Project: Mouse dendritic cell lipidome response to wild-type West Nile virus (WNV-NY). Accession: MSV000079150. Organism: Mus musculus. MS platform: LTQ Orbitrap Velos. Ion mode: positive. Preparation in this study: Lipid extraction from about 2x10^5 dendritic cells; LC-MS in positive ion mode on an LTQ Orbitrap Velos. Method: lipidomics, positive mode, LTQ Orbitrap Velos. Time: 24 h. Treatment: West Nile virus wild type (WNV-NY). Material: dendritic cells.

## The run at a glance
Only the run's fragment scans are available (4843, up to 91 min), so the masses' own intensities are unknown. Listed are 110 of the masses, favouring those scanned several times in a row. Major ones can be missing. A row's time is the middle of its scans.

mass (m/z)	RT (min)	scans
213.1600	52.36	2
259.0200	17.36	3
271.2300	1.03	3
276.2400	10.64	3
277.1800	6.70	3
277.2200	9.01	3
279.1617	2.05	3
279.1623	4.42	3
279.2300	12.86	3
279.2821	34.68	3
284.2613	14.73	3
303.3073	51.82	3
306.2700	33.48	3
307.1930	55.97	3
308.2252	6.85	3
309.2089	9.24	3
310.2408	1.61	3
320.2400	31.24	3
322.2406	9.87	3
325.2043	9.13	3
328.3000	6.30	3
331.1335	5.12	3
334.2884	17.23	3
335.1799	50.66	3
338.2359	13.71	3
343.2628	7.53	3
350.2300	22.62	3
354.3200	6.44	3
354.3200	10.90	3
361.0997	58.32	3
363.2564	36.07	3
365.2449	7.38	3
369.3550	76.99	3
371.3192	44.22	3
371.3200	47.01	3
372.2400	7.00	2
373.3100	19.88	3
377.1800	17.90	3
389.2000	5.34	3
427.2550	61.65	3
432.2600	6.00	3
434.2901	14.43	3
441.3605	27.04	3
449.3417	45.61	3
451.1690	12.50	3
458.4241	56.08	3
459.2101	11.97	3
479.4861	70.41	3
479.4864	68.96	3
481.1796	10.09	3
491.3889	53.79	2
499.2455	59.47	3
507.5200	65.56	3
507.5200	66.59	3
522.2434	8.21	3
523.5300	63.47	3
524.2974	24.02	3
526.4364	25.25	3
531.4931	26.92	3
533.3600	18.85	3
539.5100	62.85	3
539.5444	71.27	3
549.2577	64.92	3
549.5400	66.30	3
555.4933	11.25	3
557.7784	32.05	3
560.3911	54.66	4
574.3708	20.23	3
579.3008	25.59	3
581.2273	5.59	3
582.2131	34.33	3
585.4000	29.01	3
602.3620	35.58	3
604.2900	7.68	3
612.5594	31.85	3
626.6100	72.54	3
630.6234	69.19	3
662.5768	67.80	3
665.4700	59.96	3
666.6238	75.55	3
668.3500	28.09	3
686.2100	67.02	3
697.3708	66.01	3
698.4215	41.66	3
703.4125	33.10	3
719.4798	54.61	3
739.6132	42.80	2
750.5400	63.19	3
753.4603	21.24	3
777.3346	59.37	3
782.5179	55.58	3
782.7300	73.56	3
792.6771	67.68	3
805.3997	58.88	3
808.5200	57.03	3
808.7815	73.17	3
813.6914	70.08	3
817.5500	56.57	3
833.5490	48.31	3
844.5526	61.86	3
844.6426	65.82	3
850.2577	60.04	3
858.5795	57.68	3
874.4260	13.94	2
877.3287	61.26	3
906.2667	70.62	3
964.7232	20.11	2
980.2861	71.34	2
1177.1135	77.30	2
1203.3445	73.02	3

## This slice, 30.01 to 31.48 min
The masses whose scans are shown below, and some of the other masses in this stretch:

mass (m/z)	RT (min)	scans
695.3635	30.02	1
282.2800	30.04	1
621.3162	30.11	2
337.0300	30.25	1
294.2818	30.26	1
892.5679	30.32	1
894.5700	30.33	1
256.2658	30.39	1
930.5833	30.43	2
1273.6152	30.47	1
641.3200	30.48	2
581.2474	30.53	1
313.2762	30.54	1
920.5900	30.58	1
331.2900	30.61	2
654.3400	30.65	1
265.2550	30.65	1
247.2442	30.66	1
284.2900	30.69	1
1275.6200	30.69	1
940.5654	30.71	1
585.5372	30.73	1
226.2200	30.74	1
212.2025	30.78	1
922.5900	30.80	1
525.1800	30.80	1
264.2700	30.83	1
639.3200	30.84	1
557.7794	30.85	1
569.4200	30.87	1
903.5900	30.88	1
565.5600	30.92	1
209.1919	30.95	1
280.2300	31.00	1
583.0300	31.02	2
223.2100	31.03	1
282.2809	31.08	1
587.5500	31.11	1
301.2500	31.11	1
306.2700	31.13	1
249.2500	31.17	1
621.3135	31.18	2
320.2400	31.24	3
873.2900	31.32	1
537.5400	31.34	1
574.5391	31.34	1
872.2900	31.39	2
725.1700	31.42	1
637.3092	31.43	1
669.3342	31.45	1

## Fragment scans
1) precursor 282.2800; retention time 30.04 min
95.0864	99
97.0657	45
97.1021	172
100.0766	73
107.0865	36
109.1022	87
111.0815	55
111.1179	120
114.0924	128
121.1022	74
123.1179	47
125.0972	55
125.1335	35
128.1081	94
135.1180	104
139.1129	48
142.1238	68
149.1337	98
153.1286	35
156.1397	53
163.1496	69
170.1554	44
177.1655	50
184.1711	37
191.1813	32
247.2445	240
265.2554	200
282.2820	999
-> Tentatively the lipid FA 18:1 amide (C18H35NO, [M+H]+).
Fragment ions:
282.2820 C18H36NO+ precursor
265.2554 C18H33O+
247.2445 C18H31+
184.1711 C11H22NO+
170.1554 C10H20NO+
156.1397 C9H18NO+
153.1286 C10H17O+
149.1337 C11H17+
142.1238 C8H16NO+
139.1129 C9H15O+
135.1180 C10H15+
128.1081 C7H14NO+
125.1335 C9H17+
125.0972 C8H13O+
123.1179 C9H15+
121.1022 C9H13+
114.0924 C6H12NO+
111.1179 C8H15+
111.0815 C7H11O+
109.1022 C8H13+
107.0865 C8H11+
100.0766 C5H10NO+
97.1021 C7H13+
97.0657 C6H9O+
95.0864 C7H11+

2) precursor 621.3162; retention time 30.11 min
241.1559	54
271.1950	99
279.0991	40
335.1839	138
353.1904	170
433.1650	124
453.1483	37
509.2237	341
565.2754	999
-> Ion formula C33H51O7P2+; adduct and structure open. This scan alone may not settle the call.

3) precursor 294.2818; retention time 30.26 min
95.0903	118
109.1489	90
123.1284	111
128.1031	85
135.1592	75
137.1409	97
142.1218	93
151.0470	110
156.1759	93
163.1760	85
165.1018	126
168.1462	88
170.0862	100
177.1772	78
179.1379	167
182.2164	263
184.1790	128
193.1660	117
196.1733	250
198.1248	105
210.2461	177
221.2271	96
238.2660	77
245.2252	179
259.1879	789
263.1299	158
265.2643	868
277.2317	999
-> Best ion formula, uncertain: C19H36NO+. Much of the strong signal is not assigned to this ion.

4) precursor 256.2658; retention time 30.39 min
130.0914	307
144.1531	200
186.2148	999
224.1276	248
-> Best ion formula, uncertain: C16H34NO+. Much of the strong signal is not assigned to this ion.

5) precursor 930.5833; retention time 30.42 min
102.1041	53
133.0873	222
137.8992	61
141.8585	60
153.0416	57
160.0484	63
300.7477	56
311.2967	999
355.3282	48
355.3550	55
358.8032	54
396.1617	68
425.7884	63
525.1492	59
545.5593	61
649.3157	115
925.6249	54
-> Low-mass fragments fit 133.0873 C6H13O3+, 102.1041 C4H12N3+. Commonly read as 133.0873 (polyethylene glycol unit), though other structures fit.

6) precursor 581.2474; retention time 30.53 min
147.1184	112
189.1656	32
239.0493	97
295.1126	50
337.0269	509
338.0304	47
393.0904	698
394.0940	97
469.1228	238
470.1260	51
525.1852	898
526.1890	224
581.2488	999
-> Losses from the precursor: C4H8 to 525.1852. Low-mass fragments fit 147.1184 C11H15+.

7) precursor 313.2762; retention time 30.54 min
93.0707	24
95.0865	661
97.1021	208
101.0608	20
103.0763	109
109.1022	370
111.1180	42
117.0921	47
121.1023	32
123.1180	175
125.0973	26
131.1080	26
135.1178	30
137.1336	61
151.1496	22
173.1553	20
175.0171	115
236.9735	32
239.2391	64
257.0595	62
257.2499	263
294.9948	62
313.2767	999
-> Probably MG 16:0, C19H38O4, as [M+H-H2O]+.
Fragment ions:
313.2767 C19H37O3+ precursor
257.2499 C16H33O2+
239.2391 C16H31O+
137.1336 C10H17+
135.1178 C10H15+
123.1180 C9H15+
121.1023 C9H13+
117.0921 C6H13O2+
111.1180 C8H15+
109.1022 C8H13+
103.0763 C5H11O2+
97.1021 C7H13+
95.0865 C7H11+

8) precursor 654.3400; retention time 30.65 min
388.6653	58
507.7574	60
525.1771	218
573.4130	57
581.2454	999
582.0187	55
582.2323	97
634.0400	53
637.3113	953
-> Tentatively CC(C)(C)c1ccc(OP2(=O)OCC3(CO2)COP(=O)(Oc2ccc(C(C)(C)C)cc2C(C)(C)C)OC3)c(C(C)(C)C)c1 (C33H50O8P2, [M+NH4]+).
Fragment ions:
637.3113 C33H51O8P2+
581.2454 C29H43O8P2+
Candidates for C33H50O8P2 [M+NH4]+, with the chance of each:
CC(C)(C)c1ccc(OP2(=O)OCC3(CO2)COP(=O)(Oc2ccc(C(C)(C)C)cc2C(C)(C)C)OC3)c(C(C)(C)C)c1 60%
other 40%

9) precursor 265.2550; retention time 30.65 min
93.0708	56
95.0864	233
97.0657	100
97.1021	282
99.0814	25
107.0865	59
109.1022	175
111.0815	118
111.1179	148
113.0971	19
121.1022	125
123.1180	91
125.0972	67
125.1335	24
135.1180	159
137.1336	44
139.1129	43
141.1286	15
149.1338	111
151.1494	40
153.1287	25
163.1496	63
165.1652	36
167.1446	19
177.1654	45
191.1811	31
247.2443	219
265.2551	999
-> Ion formula C18H33O+; adduct and structure open. Class: Fatty Acyls.
Fragment ions:
265.2551 C18H33O+ precursor
247.2443 C18H31+
191.1811 C14H23+
177.1654 C13H21+
167.1446 C11H19O+
165.1652 C12H21+
163.1496 C12H19+
153.1287 C10H17O+
151.1494 C11H19+
149.1338 C11H17+
141.1286 C9H17O+
139.1129 C9H15O+
137.1336 C10H17+
135.1180 C10H15+
125.1335 C9H17+
125.0972 C8H13O+
123.1180 C9H15+
121.1022 C9H13+
113.0971 C7H13O+
111.1179 C8H15+
111.0815 C7H11O+
109.1022 C8H13+
107.0865 C8H11+
99.0814 C6H11O+
97.1021 C7H13+
97.0657 C6H9O+
95.0864 C7H11+
93.0708 C7H9+

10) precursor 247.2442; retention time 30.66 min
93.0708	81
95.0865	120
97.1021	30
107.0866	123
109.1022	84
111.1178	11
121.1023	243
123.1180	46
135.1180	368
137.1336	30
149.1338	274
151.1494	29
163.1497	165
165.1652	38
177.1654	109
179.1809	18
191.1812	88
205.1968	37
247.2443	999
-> Ion formula C18H31+; adduct and structure open.
Fragment ions:
247.2443 C18H31+ precursor
205.1968 C15H25+
191.1812 C14H23+
179.1809 C13H23+
177.1654 C13H21+
165.1652 C12H21+
163.1497 C12H19+
151.1494 C11H19+
149.1338 C11H17+
137.1336 C10H17+
135.1180 C10H15+
123.1180 C9H15+
121.1023 C9H13+
109.1022 C8H13+
107.0866 C8H11+
97.1021 C7H13+
95.0865 C7H11+
93.0708 C7H9+

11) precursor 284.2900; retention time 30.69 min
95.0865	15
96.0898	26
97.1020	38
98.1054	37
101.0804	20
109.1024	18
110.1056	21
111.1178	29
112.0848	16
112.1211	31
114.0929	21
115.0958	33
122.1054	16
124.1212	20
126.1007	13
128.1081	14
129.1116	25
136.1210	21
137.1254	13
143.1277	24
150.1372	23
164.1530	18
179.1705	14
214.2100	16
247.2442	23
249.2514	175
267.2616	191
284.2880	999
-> Losses from the precursor: H2O + NH3 to 249.2514.

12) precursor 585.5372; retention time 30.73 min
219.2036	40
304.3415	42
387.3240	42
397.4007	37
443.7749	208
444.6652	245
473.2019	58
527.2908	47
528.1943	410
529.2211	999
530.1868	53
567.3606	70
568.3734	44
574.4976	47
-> Best ion formula, uncertain: C36H70N2NaO2+. This ion alone may not settle the call. Much of the strong signal is not assigned to this ion.

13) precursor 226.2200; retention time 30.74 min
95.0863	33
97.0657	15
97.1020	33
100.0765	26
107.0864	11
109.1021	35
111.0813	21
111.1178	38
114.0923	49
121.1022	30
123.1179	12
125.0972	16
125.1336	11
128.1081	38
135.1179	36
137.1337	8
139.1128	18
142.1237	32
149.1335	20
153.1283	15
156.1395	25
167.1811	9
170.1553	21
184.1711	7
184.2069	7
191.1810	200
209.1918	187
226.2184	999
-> No annotation.

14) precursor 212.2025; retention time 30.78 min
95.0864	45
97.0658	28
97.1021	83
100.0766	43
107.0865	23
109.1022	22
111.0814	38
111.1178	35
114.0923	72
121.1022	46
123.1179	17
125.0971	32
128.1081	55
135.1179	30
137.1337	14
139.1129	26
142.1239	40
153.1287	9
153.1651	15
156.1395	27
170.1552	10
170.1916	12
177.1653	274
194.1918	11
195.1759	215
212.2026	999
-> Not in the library, but it fragments like delta-Tridecalactone (CCCCCCCCC1CCCC(=O)O1) offset by -0.9840 = +HN -O. Formula C13H25NO, [M+H]+. Likely change: O replaced by NH (such as acid to amide). The scaffold is a hypothesis.
Fragment ions:
212.2026 C13H26NO+ precursor
195.1759 C13H23O+
194.1918 C13H24N+
177.1653 C13H21+
170.1552 C10H20NO+
156.1395 C9H18NO+
153.1287 C10H17O+
142.1239 C8H16NO+
139.1129 C9H15O+
137.1337 C10H17+
135.1179 C10H15+
128.1081 C7H14NO+
125.0971 C8H13O+
123.1179 C9H15+
114.0923 C6H12NO+
111.1178 C8H15+
109.1022 C8H13+
107.0865 C8H11+
100.0766 C5H10NO+
97.1021 C7H13+
95.0864 C7H11+

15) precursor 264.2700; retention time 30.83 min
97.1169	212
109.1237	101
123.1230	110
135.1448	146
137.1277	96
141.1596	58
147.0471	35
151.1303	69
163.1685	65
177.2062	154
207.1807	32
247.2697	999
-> Best ion formula, uncertain: C18H34N+. This ion alone may not settle the call. Much of the strong signal is not assigned to this ion.

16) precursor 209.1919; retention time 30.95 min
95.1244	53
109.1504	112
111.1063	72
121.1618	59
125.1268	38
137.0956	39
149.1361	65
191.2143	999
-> Best ion formula, uncertain: C14H25O+. This ion alone may not settle the call. Much of the strong signal is not assigned to this ion.

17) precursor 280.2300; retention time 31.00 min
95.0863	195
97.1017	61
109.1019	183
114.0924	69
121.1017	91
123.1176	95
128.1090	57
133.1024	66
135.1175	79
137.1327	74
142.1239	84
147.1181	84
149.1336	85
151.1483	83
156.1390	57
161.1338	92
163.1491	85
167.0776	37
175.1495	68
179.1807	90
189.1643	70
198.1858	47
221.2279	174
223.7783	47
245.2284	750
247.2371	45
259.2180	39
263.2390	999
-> Low-mass fragments fit 163.1491 C12H19+, 161.1338 C12H17+, 149.1336 C11H17+, 147.1181 C11H15+, 142.1239 C8H16NO+, 133.1024 C10H13+, 114.0924 C6H12NO+.

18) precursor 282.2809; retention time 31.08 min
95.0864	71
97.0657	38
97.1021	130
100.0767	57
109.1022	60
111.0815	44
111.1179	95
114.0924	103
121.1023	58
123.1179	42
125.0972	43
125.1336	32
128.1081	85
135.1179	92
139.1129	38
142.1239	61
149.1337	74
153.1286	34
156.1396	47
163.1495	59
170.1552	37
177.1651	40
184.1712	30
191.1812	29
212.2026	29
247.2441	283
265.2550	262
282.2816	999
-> Tentatively the lipid FA 18:1 amide (C18H35NO, [M+H]+).
Fragment ions:
282.2816 C18H36NO+ precursor
265.2550 C18H33O+
247.2441 C18H31+
212.2026 C13H26NO+
184.1712 C11H22NO+
170.1552 C10H20NO+
156.1396 C9H18NO+
153.1286 C10H17O+
149.1337 C11H17+
142.1239 C8H16NO+
139.1129 C9H15O+
135.1179 C10H15+
128.1081 C7H14NO+
125.1336 C9H17+
125.0972 C8H13O+
123.1179 C9H15+
121.1023 C9H13+
114.0924 C6H12NO+
111.1179 C8H15+
111.0815 C7H11O+
109.1022 C8H13+
100.0767 C5H10NO+
97.1021 C7H13+
97.0657 C6H9O+
95.0864 C7H11+

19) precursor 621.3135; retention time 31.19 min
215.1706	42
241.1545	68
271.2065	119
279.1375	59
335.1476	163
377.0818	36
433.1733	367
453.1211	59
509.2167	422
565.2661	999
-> Ion formula C33H51O7P2+; adduct and structure open. This scan alone may not settle the call.

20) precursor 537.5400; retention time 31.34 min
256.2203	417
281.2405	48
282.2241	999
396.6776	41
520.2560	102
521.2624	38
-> Tentative formulas, best first: C34H69N2O2+ 0.17.

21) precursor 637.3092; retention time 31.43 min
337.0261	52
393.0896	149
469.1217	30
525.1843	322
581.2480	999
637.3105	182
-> Tentative formulas, best first: C33H49O10S+ 0.11.

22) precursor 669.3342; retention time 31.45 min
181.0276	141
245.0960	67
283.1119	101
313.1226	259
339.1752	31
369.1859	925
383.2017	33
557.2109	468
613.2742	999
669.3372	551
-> Tentative formulas, best first: C41H46N2NaO5+ 0.25.

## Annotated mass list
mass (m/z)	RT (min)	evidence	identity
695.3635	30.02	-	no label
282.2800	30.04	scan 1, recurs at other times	tentatively FA 18:1 amide, C18H35NO [M+H]+, usually a lab contaminant (perhaps background, or a peak's tail)
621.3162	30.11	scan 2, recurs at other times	probably C33H51O7P2+ (perhaps background, or a peak's tail)
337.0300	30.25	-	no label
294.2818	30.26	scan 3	tentatively C19H36NO+ (the spectrum may be mixed)
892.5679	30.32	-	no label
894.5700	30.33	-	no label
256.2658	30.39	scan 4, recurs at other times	tentatively C16H34NO+ (the spectrum may be mixed) (perhaps background, or a peak's tail)
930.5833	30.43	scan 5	no label
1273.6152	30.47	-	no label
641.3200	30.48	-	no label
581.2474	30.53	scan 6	no label
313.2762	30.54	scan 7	likely MG 16:0, C19H38O4 [M+H-H2O]+
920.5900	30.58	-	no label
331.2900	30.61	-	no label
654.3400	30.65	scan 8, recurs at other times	tentatively CC(C)(C)c1ccc(OP2(=O)OCC3(CO2)COP(=O)(Oc2ccc(C(C)(C)C)cc2C(C)(C)C)OC3)c(C(C)(C)C)c1, C33H50O8P2 [M+NH4]+, usually a lab contaminant (perhaps background, or a peak's tail)
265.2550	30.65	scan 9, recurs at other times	C18H33O+ (perhaps background, or a peak's tail)
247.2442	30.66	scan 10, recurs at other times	C18H31+ (perhaps background, or a peak's tail)
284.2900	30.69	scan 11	no label
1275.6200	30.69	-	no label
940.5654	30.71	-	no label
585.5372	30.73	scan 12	tentatively C36H70N2NaO2+ (the spectrum may be mixed)
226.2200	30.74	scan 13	no label
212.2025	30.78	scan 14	probably C13H25NO [M+H]+
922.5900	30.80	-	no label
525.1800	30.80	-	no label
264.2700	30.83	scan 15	tentatively C18H34N+ (the spectrum may be mixed)
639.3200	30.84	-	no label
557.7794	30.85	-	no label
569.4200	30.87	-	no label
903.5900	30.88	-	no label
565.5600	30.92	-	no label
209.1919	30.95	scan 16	tentatively C14H25O+ (the spectrum may be mixed)
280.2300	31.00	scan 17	no label
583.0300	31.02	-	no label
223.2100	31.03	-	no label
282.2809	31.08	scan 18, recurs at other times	tentatively FA 18:1 amide, C18H35NO [M+H]+, usually a lab contaminant (perhaps background, or a peak's tail)
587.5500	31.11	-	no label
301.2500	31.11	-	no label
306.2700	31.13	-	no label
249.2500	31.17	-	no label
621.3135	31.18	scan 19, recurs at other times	probably C33H51O7P2+ (perhaps background, or a peak's tail)
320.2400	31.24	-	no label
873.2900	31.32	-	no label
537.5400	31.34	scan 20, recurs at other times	no label (perhaps background, or a peak's tail)
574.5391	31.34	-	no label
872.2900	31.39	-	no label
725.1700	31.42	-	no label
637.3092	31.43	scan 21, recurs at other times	no label (perhaps background, or a peak's tail)
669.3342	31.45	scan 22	no label